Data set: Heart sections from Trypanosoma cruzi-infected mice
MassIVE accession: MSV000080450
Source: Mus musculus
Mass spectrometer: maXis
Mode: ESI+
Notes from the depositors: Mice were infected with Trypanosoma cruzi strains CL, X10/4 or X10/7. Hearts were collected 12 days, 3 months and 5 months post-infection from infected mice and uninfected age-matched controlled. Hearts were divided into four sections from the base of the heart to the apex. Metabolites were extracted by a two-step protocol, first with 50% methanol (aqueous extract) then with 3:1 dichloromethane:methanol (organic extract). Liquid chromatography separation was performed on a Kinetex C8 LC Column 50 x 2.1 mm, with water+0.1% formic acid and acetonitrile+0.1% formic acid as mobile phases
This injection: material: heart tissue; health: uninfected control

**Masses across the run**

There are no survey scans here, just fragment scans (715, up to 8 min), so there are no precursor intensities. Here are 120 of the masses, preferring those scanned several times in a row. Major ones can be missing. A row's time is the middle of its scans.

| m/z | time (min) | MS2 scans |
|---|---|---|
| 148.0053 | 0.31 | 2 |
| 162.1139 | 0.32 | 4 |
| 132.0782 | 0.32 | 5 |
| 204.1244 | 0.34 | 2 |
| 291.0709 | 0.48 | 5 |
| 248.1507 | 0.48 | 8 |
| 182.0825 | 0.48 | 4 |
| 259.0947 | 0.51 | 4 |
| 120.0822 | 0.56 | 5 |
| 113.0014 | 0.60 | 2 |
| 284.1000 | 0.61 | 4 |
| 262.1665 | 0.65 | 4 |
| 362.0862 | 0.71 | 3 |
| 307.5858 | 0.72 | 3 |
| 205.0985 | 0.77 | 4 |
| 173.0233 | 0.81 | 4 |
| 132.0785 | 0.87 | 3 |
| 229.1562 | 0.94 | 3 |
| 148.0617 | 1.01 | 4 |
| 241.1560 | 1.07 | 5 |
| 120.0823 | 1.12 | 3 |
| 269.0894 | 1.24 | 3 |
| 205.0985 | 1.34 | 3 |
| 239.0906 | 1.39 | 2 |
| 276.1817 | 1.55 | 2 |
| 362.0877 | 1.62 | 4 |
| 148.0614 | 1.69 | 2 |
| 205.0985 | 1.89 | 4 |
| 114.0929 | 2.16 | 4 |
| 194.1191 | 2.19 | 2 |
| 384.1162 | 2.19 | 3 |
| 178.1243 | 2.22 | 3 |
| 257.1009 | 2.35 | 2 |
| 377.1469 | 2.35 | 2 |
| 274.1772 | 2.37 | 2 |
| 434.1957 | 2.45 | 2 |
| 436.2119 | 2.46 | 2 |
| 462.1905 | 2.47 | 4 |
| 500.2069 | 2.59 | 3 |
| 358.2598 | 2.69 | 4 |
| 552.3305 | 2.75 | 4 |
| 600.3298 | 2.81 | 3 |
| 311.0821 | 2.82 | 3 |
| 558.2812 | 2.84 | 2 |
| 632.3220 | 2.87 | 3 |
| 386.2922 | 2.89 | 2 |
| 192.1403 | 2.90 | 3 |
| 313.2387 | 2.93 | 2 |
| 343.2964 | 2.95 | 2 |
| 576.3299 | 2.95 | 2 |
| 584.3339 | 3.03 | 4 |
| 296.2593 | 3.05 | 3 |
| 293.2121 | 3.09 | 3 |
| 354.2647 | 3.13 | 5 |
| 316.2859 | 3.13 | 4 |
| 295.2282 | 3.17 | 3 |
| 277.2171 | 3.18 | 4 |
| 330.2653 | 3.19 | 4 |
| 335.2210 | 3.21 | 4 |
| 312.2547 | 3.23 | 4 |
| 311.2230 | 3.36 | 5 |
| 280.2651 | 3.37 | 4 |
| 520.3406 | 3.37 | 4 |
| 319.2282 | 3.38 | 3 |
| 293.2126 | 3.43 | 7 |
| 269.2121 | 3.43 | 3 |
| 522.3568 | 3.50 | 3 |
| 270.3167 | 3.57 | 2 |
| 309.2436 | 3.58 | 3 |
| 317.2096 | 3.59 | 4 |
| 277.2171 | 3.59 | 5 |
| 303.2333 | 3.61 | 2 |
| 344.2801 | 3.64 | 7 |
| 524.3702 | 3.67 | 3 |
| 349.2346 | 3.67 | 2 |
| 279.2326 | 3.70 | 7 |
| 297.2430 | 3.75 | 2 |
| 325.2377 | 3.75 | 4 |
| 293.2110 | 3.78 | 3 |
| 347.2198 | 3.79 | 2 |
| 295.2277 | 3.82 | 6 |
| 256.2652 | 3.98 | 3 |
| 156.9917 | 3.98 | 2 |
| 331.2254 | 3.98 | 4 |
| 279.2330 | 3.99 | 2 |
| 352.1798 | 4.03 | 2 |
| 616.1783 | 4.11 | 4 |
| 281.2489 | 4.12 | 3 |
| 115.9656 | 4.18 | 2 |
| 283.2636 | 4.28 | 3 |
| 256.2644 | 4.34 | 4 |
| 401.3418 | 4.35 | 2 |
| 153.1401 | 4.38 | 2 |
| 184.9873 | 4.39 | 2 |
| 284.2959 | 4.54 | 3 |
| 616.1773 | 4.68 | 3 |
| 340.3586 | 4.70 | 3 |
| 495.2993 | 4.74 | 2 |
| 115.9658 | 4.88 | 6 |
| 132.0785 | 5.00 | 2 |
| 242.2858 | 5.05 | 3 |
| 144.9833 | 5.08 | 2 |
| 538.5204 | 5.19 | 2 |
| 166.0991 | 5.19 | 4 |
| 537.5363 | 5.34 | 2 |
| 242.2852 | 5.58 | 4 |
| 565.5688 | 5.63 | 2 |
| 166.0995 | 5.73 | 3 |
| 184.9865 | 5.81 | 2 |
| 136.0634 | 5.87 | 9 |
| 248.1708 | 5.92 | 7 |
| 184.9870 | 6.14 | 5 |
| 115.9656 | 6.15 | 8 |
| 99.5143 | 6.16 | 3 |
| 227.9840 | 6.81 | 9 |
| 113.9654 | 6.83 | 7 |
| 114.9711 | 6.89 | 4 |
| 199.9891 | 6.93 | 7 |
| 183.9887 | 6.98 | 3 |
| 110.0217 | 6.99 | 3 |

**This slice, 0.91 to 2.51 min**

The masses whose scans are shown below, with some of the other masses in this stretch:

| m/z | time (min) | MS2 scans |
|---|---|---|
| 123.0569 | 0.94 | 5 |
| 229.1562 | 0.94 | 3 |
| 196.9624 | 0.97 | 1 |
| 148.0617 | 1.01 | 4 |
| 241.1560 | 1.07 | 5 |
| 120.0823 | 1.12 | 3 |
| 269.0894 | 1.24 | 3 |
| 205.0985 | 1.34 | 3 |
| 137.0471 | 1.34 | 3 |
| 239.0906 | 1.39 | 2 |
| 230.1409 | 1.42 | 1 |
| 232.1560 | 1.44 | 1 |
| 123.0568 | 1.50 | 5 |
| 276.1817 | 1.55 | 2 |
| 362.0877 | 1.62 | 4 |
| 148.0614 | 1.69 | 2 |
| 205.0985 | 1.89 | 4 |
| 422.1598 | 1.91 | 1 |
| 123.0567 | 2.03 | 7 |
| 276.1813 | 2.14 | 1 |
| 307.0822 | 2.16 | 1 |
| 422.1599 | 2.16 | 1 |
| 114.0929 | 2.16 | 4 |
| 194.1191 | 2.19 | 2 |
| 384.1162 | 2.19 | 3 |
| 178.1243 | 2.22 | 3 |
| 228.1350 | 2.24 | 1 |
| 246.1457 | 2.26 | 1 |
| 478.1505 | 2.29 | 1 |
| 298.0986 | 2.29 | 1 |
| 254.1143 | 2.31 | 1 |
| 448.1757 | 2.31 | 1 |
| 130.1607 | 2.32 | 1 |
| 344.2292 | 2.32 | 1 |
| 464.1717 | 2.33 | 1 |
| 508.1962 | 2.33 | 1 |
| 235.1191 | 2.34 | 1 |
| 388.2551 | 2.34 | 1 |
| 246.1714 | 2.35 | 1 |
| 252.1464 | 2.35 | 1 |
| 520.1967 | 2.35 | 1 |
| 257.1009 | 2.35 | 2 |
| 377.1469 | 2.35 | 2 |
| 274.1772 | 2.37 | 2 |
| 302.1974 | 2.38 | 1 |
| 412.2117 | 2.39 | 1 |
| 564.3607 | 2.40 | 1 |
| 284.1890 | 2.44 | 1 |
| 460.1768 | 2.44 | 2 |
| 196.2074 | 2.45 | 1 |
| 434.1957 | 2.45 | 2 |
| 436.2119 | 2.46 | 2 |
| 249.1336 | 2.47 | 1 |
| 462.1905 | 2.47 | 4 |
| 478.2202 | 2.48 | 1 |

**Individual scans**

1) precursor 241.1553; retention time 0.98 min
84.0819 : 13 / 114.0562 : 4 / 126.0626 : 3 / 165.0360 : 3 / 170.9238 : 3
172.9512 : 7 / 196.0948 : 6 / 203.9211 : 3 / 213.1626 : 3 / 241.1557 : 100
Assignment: Tentative composition C12H21N2O3+. This scan alone may not settle the call.

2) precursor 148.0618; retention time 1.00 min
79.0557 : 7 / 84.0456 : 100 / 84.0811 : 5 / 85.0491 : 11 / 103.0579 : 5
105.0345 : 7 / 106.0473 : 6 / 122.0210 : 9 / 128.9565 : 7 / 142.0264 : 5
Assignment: Tentatively glutamic acid, NC(CCC(=O)O)C(=O)O (C5H9NO4, [M+H]+). Estimated probability 0.70. Likely class: Carboxylic acids and derivatives.
Chance of each structure for C5H9NO4 [M+H]+:
  0.70 glutamic acid, NC(CCC(=O)O)C(=O)O
  0.05 5-Hydroxy-4-oxo-norvaline, NC(CC(=O)CO)C(=O)O
  0.04 2-amino-3-(3-hydroxyoxiran-2-yl)propanoic acid, NC(CC1OC1O)C(=O)O
  0.21 none of these
Peak formulas, by exact mass:
  84.0456 = C4H6NO+ (loss of CH2O2 + H2O)

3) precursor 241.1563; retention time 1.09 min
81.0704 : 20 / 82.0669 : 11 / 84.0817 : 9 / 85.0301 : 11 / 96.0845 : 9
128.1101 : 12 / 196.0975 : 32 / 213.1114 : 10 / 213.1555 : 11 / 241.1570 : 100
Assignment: Tentative composition C12H21N2O3+. This scan alone may not settle the call.

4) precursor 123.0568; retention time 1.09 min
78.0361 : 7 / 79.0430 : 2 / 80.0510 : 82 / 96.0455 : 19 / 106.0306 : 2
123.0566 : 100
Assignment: Mass differences fit HNCO to 80.0510. Low-mass fragments fit 80.0510 C5H6N+.

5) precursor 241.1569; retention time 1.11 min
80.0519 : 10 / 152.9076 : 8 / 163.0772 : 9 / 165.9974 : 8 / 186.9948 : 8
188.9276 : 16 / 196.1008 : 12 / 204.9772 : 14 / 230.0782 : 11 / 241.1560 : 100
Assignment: Tentative composition C12H21N2O3+. This scan alone may not settle the call.

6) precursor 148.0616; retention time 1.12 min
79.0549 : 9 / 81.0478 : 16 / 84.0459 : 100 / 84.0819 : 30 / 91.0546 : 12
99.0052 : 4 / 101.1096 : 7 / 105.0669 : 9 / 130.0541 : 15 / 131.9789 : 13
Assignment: Likely glutamic acid, NC(CCC(=O)O)C(=O)O (C5H9NO4, [M+H]+). This scan alone may not settle the call. Estimated probability 0.85.
Chance of each structure for C5H9NO4 [M+H]+:
  0.85 glutamic acid, NC(CCC(=O)O)C(=O)O
  0.15 none of these
Peak formulas, by exact mass:
  84.0459 = C4H6NO+ (loss of CH2O2 + H2O)

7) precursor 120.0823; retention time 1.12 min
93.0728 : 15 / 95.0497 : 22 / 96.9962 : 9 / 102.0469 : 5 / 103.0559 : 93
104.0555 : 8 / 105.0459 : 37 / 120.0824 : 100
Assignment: Mass differences fit NH3 to 103.0559, HCN to 93.0728. Low-mass fragments fit 103.0559 C8H7+.

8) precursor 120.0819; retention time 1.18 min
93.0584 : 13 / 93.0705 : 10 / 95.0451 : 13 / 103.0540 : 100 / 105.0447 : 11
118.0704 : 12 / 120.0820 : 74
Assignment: Tentative composition C8H10N+. This scan alone may not settle the call. Estimated probability 0.83.
Peak formulas, by exact mass:
  93.0705 = C7H9+ (loss of HCN)
  103.0540 = C8H7+ (loss of NH3)
  120.0820 = precursor

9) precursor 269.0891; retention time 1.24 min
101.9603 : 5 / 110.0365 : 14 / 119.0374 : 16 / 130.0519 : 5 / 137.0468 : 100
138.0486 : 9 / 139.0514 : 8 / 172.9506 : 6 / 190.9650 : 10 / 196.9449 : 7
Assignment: Ion C10H13N4O5+, likely [M+H]+ of C10H12N4O5; structure open. Estimated probability 0.93. Likely class: Purine nucleosides.
Chance of each structure for C10H12N4O5 [M+H]+:
  0.26 Allopurinol riboside, OCC1OC(n2ncc3c(O)ncnc32)C(O)C1O
  0.16 Inosine, O=c1nc[nH]c2c1ncn2C1OC(CO)C(O)C1O
  0.58 none of these
Peak formulas, by exact mass:
  110.0365 = C4H4N3O+
  119.0374 = C5H3N4+
  130.0519 = C5H8NO3+
  137.0468 = C5H5N4O+

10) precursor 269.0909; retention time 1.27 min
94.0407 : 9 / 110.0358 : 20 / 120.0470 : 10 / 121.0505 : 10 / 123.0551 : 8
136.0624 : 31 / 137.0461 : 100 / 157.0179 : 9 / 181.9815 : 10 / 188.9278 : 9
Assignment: Tentative composition C10H13N4O5+. Estimated probability 0.84. Likely class: Purine nucleosides.
Chance of each structure for C10H12N4O5 [M+H]+:
  0.26 Inosine, O=c1nc[nH]c2c1ncn2C1OC(CO)C(O)C1O
  0.06 Allopurinol riboside, OCC1OC(n2ncc3c(O)ncnc32)C(O)C1O
  0.68 none of these
Peak formulas, by exact mass:
  94.0407 = C4H4N3+
  110.0358 = C4H4N3O+
  120.0470 = C7H6NO+
  123.0551 = C6H7N2O+
  136.0624 = C4H10NO4+

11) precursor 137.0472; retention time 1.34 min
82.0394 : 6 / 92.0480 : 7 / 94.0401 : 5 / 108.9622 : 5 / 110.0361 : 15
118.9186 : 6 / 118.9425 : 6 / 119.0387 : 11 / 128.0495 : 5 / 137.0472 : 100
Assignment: Ion C5H5N4O+, likely [M+H]+ of C5H4N4O; structure open.

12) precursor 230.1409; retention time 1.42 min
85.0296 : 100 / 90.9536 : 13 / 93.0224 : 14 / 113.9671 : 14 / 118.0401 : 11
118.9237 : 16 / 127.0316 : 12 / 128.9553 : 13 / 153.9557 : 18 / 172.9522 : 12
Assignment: Tentative composition C11H20NO4+. This scan alone may not settle the call.

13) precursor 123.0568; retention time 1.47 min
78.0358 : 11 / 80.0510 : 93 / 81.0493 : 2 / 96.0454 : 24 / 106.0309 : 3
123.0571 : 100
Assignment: Tentative composition C4H12O2P+. Possibly formed in the source. Some main peaks are unassigned, so the spectrum may be mixed.

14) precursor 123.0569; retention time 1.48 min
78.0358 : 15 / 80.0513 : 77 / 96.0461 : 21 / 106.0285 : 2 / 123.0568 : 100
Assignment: Tentative composition C4H12O2P+. Possibly formed in the source. Some main peaks are unassigned, so the spectrum may be mixed.

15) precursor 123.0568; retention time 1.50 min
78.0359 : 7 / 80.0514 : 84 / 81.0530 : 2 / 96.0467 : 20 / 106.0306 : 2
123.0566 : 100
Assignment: Mass differences fit HCN to 96.0467, HNCO to 80.0514. Low-mass fragments fit 96.0467 C5H6NO+, 80.0514 C5H6N+.

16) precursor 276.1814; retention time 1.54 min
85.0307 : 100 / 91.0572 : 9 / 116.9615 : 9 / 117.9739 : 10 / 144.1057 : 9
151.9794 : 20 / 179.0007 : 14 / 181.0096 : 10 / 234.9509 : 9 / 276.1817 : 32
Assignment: Tentative composition C13H26NO5+. This scan alone may not settle the call. Estimated probability 0.79.
Peak formulas, by exact mass:
  85.0307 = C4H5O2+
  276.1817 = precursor

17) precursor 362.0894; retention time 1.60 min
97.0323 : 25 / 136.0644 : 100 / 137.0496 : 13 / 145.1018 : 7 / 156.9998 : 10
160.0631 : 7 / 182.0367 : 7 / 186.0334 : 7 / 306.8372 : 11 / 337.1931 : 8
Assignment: Ion C11H17N5O7P+, likely [M+H]+ of C11H16N5O7P; structure open. This scan alone may not settle the call. Estimated probability 0.70.
Chance of each structure for C11H16N5O7P [M+H]+:
  0.13 COP(=O)(O)OCC1OC(n2cnc3c(N)ncnc32)C(O)C1O
  0.06 2'-O-methyladenosine 5'-monophosphate, COC1C(O)C(COP(=O)(O)O)OC1n1cnc2c(N)ncnc21
  0.06 COC1C(COP(=O)(O)O)OC(n2cnc3c(N)ncnc32)C1O
  0.75 none of these

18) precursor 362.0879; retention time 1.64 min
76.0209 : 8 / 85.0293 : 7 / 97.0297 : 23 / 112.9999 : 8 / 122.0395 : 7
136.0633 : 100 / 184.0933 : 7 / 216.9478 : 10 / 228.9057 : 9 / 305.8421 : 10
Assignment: Tentative composition C11H17N5O7P+. Estimated probability 0.68.
Chance of each structure for C11H16N5O7P [M+H]+:
  0.15 COP(=O)(O)OC1C(CO)OC(n2cnc3c(N)ncnc32)C1O
  0.10 COP(=O)(O)OCC1OC(n2cnc3c(N)ncnc32)C(O)C1O
  0.09 2'-O-methyladenosine 5'-monophosphate, COC1C(O)C(COP(=O)(O)O)OC1n1cnc2c(N)ncnc21
  0.05 COCC1OC(n2cnc3c(N)ncnc32)C(O)C1OP(=O)(O)O
  0.03 COP(=O)(O)OC1C(O)C(CO)OC1n1cnc2c(N)ncnc21
  0.58 none of these
Peak formulas, by exact mass:
  85.0293 = C4H5O2+
  97.0297 = C5H5O2+

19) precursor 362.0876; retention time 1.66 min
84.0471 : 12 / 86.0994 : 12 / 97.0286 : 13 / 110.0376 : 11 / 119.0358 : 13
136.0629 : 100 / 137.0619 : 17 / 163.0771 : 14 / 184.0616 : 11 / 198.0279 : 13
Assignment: Tentative composition C11H17N5O7P+. Estimated probability 0.58.
Chance of each structure for C11H16N5O7P [M+H]+:
  0.22 2'-O-methyladenosine 5'-monophosphate, COC1C(O)C(COP(=O)(O)O)OC1n1cnc2c(N)ncnc21
  0.16 COP(=O)(O)OCC1OC(n2cnc3c(N)ncnc32)C(O)C1O
  0.62 none of these
Peak formulas, by exact mass:
  97.0286 = C5H5O2+
  137.0619 = C8H9O2+

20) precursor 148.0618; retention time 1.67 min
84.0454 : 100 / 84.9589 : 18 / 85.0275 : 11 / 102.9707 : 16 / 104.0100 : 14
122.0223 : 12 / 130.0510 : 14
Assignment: Ion C5H10NO4+, likely [M+H]+ of C5H9NO4; structure open. This scan alone may not settle the call. Estimated probability 0.71.
Chance of each structure for C5H9NO4 [M+H]+:
  0.42 glutamic acid, NC(CCC(=O)O)C(=O)O
  0.58 none of these
Peak formulas, by exact mass:
  84.0454 = C4H6NO+ (loss of CH2O2 + H2O)
  130.0510 = C5H8NO3+ (loss of H2O)

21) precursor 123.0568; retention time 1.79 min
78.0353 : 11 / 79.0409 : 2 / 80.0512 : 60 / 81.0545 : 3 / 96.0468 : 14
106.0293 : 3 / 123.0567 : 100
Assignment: Tentative composition C4H12O2P+. Possibly formed in the source.

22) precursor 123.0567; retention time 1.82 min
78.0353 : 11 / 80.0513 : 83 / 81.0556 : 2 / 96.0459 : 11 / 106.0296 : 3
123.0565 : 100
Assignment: Likely Nicotinamide, NC(=O)c1cccnc1 (C6H6N2O, [M+H]+). Estimated probability 0.73. Likely class: Pyridines and derivatives. This scan alone may not settle the call.
Chance of each structure for C6H6N2O [M+H]+:
  0.73 Nicotinamide, NC(=O)c1cccnc1
  0.27 none of these
Peak formulas, by exact mass:
  78.0353 = C5H4N+ (loss of CH3NO)
  80.0513 = C5H6N+ (loss of HNCO)
  96.0459 = C5H6NO+ (loss of HCN)
  123.0565 = precursor

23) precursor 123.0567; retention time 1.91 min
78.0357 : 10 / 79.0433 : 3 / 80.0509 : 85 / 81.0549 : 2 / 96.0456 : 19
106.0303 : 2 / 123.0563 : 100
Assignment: Tentatively Nicotinamide, NC(=O)c1cccnc1 (C6H6N2O, [M+H]+). This scan alone may not settle the call. Estimated probability 0.59.
Chance of each structure for C6H6N2O [M+H]+:
  0.59 Nicotinamide, NC(=O)c1cccnc1
  0.41 none of these
Peak formulas, by exact mass:
  78.0357 = C5H4N+ (loss of CH3NO)
  80.0509 = C5H6N+ (loss of HNCO)
  96.0456 = C5H6NO+ (loss of HCN)
  123.0563 = precursor

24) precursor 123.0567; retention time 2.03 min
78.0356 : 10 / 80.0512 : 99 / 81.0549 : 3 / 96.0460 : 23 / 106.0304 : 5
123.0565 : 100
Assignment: Likely Nicotinamide, NC(=O)c1cccnc1 (C6H6N2O, [M+H]+). This scan alone may not settle the call. Estimated probability 0.72.
Chance of each structure for C6H6N2O [M+H]+:
  0.72 Nicotinamide, NC(=O)c1cccnc1
  0.28 none of these
Peak formulas, by exact mass:
  78.0356 = C5H4N+ (loss of CH3NO)
  80.0512 = C5H6N+ (loss of HNCO)
  96.0460 = C5H6NO+ (loss of HCN)
  106.0304 = C6H4NO+ (loss of NH3)
  123.0565 = precursor

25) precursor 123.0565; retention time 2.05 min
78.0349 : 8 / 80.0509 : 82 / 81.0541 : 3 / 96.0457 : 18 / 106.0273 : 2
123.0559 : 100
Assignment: Tentatively Nicotinamide, NC(=O)c1cccnc1 (C6H6N2O, [M+H]+). This scan alone may not settle the call. Estimated probability 0.69.
Chance of each structure for C6H6N2O [M+H]+:
  0.69 Nicotinamide, NC(=O)c1cccnc1
  0.31 none of these
Peak formulas, by exact mass:
  78.0349 = C5H4N+ (loss of CH3NO)
  80.0509 = C5H6N+ (loss of HNCO)
  96.0457 = C5H6NO+ (loss of HCN)
  123.0559 = precursor

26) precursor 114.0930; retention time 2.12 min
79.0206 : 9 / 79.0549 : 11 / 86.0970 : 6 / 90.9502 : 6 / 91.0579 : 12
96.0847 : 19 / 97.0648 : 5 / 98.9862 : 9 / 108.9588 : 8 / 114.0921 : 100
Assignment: Ion C6H12NO+, likely [M+H]+ of C6H11NO; structure open.

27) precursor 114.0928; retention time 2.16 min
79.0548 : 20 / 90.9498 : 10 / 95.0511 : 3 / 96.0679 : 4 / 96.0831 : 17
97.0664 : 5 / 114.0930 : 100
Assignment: Tentatively Caprolactam, OC1=NCCCCC1 (C6H11NO, [M+H]+). Estimated probability 0.68.
Chance of each structure for C6H11NO [M+H]+:
  0.68 Caprolactam, OC1=NCCCCC1
  0.04 Cyclohexanone oxime, ON=C1CCCCC1
  0.28 none of these
Peak formulas, by exact mass:
  79.0548 = C6H7+ (loss of H2O + NH3)
  96.0831 = C6H10N+ (loss of H2O)
  97.0664 = C6H9O+ (loss of NH3)
  114.0930 = precursor

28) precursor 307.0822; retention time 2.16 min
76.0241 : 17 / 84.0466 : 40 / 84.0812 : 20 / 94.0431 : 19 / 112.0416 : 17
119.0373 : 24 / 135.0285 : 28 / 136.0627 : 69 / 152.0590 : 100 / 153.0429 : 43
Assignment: Low-mass fragments fit 112.0416 C5H6NO2+, 84.0812 C5H10N+, 84.0466 C4H6NO+.

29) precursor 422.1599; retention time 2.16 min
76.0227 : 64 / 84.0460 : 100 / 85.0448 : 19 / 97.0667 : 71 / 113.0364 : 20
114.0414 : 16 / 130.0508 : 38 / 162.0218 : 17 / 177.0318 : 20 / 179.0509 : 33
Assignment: Ion C16H28N3O8S+, likely [M+H]+ of C16H27N3O8S; structure open. Estimated probability 0.74. Likely class: Carboxylic acids and derivatives.
Peak formulas, by exact mass:
  76.0227 = C2H6NS+
  84.0460 = C4H6NO+
  97.0667 = C6H9O+
  113.0364 = C4H5N2O2+
  130.0508 = C5H8NO3+
  177.0318 = C8H5N2O3+

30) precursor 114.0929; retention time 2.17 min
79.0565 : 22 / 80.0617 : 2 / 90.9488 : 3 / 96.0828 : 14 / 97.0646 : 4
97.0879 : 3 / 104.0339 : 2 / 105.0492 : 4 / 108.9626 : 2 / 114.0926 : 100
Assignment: Mass differences fit H2O to 96.0828, H2O + NH3 to 79.0565. Low-mass fragments fit 96.0828 C6H10N+.

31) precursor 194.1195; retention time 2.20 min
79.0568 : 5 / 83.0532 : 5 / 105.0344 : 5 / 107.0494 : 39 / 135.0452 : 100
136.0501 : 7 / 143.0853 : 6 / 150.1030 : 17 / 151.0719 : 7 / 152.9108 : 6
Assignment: Ion formula C11H16NO2+; adduct and structure open. This scan alone may not settle the call. Estimated probability 0.97.
Peak formulas, by exact mass:
  105.0344 = C7H5O+ (loss of C4H11NO)
  107.0494 = C7H7O+ (loss of C4H9NO)
  135.0452 = C8H7O2+ (loss of C3H9N)

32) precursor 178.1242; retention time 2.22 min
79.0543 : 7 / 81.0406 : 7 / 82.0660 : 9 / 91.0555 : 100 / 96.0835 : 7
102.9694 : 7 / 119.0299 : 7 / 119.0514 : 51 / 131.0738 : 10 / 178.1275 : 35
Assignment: Ion formula C11H16NO+; adduct and structure open. This scan alone may not settle the call. Estimated probability 0.96.
Peak formulas, by exact mass:
  79.0543 = C6H7+ (loss of C5H9NO)
  82.0660 = C5H8N+ (loss of C6H8O)
  91.0555 = C7H7+ (loss of C4H9NO)
  119.0514 = C8H7O+ (loss of C3H9N)

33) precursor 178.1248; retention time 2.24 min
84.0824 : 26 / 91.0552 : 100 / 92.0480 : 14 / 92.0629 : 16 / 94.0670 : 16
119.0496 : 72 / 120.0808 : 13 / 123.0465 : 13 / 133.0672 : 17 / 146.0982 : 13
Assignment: Ion C11H16NO+, likely [M+H]+ of C11H15NO; structure open. This scan alone may not settle the call. Estimated probability 0.71.
Peak formulas, by exact mass:
  84.0824 = C5H10N+ (loss of C6H6O)
  91.0552 = C7H7+ (loss of C4H9NO)
  94.0670 = C6H8N+ (loss of C5H8O)
  119.0496 = C8H7O+ (loss of C3H9N)
  120.0808 = C8H10N+ (loss of C3H6O)
  133.0672 = C9H9O+ (loss of C2H7N)
  146.0982 = C10H12N+ (loss of CH4O)

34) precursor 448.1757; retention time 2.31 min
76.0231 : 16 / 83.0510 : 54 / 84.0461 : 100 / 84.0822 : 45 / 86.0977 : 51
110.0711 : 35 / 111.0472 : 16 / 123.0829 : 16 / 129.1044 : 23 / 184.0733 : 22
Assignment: Ion formula C18H30N3O8S+; adduct and structure open. Estimated probability 0.91. Likely class: Carboxylic acids and derivatives.
Peak formulas, by exact mass:
  76.0231 = C2H6NS+
  83.0510 = C5H7O+
  84.0461 = C4H6NO+
  84.0822 = C5H10N+
  86.0977 = C5H12N+
  110.0711 = C5H8N3+
  123.0829 = C8H11O+
  129.1044 = C6H13N2O+

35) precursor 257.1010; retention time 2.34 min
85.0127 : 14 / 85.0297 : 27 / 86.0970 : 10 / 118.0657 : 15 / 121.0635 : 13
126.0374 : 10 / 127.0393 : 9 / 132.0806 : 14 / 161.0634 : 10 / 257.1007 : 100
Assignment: Tentative composition C11H14N4NaO2+. This ion alone may not settle the call. Estimated probability 0.86.
Peak formulas, by exact mass:
  85.0297 = C4H5O2+
  86.0970 = C5H12N+
  118.0657 = C8H8N+
  121.0635 = C6H10NaO+
  257.1007 = precursor

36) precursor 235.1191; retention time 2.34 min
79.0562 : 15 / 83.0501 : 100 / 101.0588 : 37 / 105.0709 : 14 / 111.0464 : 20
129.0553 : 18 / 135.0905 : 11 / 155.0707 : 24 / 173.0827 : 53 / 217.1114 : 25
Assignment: Tentatively Piroximone, CCc1[nH]c(=O)[nH]c1C(=O)c1ccncc1 (C11H11N3O2, [M+NH4]+). Estimated probability 0.56.
Chance of each structure for C11H11N3O2 [M+NH4]+:
  0.56 Piroximone, CCc1[nH]c(=O)[nH]c1C(=O)c1ccncc1
  0.44 none of these
Peak formulas, by exact mass:
  79.0562 = C6H7+
  83.0501 = C5H7O+
  105.0709 = C8H9+
  111.0464 = C6H7O2+
  173.0827 = C9H9N4+ (loss of C2H6O2)
  217.1114 = C11H13N4O+ (loss of H2O)

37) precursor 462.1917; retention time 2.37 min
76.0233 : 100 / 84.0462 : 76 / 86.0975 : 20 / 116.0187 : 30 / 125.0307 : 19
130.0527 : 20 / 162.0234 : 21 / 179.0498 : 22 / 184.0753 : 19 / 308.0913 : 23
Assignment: Tentative composition C19H32N3O8S+. Estimated probability 0.76. Likely class: Carboxylic acids and derivatives.
Peak formulas, by exact mass:
  76.0233 = C2H6NS+
  84.0462 = C4H6NO+
  86.0975 = C5H12N+
  116.0187 = C4H6NOS+
  130.0527 = C5H8NO3+
  162.0234 = C5H8NO3S+
  308.0913 = C10H18N3O6S+

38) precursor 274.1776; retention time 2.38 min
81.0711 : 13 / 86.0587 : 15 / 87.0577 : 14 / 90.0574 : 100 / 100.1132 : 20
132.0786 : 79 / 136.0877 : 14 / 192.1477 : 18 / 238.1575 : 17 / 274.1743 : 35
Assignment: Tentative composition C12H24N3O4+. This scan alone may not settle the call. Estimated probability 0.77.
Peak formulas, by exact mass:
  81.0711 = C6H9+
  87.0577 = C3H7N2O+
  90.0574 = C3H8NO2+
  100.1132 = C6H14N+
  132.0786 = C4H10N3O2+
  136.0877 = C7H10N3+
  238.1575 = C12H20N3O2+ (loss of 2 H2O)

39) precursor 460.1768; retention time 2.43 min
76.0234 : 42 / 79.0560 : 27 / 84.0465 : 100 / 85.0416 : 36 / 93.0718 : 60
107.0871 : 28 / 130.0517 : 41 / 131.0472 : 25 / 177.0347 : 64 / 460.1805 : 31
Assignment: Tentative composition C19H30N3O8S+. Estimated probability 0.61.
Chance of each structure for C19H29N3O8S [M+H]+:
  0.10 CCC=CC=CC(CC(=O)O)SCC(NC(=O)CCC(N)C(=O)O)C(=O)NCC(=O)O (in silico)
  0.90 none of these
Peak formulas, by exact mass:
  76.0234 = C2H6NS+
  79.0560 = C6H7+
  84.0465 = C4H6NO+
  85.0416 = C3H5N2O+
  93.0718 = C7H9+
  107.0871 = C8H11+
  130.0517 = C5H8NO3+
  131.0472 = C4H7N2O3+
  460.1805 = precursor

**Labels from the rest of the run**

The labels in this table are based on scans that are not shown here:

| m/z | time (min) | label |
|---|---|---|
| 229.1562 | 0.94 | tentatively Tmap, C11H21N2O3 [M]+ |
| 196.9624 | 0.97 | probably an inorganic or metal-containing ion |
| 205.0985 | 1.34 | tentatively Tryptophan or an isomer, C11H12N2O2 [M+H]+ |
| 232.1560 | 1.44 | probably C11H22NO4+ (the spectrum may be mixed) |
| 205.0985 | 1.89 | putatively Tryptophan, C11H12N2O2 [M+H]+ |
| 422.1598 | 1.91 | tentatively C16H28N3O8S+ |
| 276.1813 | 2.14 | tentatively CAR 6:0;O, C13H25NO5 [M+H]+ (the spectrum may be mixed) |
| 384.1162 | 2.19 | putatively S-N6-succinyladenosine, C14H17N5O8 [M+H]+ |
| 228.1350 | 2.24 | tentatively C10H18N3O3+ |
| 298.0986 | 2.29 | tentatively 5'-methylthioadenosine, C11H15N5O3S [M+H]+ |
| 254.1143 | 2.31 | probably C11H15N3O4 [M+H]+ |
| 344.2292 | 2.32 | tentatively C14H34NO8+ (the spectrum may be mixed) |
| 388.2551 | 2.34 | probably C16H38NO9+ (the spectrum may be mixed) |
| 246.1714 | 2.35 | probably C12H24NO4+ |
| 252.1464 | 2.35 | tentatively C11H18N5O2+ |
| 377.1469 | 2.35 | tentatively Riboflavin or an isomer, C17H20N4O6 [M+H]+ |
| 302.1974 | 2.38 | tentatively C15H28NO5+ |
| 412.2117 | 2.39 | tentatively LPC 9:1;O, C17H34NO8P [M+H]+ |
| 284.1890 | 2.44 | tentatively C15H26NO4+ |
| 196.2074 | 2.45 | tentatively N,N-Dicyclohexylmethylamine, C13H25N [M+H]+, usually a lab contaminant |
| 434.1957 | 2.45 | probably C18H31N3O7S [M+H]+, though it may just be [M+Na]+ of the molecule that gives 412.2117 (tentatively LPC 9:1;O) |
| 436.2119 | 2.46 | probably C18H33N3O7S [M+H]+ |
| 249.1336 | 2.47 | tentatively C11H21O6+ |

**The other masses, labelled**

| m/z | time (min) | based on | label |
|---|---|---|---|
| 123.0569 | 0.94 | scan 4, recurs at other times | unknown (perhaps background, or a peak's tail) |
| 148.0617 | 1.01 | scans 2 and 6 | likely glutamic acid, C5H9NO4 [M+H]+ |
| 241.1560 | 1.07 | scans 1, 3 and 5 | tentatively C12H21N2O3+ |
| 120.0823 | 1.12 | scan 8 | tentatively C8H10N+ |
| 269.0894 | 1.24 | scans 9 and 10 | probably C10H12N4O5 [M+H]+ |
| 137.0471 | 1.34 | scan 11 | probably C5H4N4O [M+H]+ |
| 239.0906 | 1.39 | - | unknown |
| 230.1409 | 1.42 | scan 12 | tentatively C11H20NO4+ |
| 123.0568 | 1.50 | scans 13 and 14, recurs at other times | tentatively C4H12O2P+ (the spectrum may be mixed) (perhaps background, or a peak's tail) |
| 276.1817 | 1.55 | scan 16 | tentatively C13H26NO5+ |
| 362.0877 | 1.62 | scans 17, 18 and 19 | probably C11H16N5O7P [M+H]+ |
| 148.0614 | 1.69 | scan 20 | probably C5H9NO4 [M+H]+ |
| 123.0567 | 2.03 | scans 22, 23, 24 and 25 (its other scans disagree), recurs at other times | likely Nicotinamide, C6H6N2O [M+H]+ (perhaps background, or a peak's tail) |
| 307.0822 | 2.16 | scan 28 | unknown |
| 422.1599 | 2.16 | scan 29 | probably C16H27N3O8S [M+H]+ |
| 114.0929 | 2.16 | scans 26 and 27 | tentatively Caprolactam, C6H11NO [M+H]+, usually a lab contaminant |
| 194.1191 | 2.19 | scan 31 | probably C11H16NO2+ |
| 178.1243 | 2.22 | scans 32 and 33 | probably C11H15NO [M+H]+ |
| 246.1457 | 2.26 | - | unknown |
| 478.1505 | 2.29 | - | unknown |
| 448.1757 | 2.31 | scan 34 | C18H30N3O8S+ |
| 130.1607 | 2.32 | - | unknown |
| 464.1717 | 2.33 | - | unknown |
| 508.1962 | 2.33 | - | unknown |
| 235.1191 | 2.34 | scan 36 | tentatively Piroximone, C11H11N3O2 [M+NH4]+ |
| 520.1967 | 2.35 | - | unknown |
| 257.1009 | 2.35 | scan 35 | tentatively C11H14N4NaO2+ |
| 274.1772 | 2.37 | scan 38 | tentatively C12H24N3O4+ |
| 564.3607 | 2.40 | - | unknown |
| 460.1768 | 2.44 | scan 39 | tentatively C19H30N3O8S+ |
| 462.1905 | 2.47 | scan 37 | tentatively C19H32N3O8S+ |
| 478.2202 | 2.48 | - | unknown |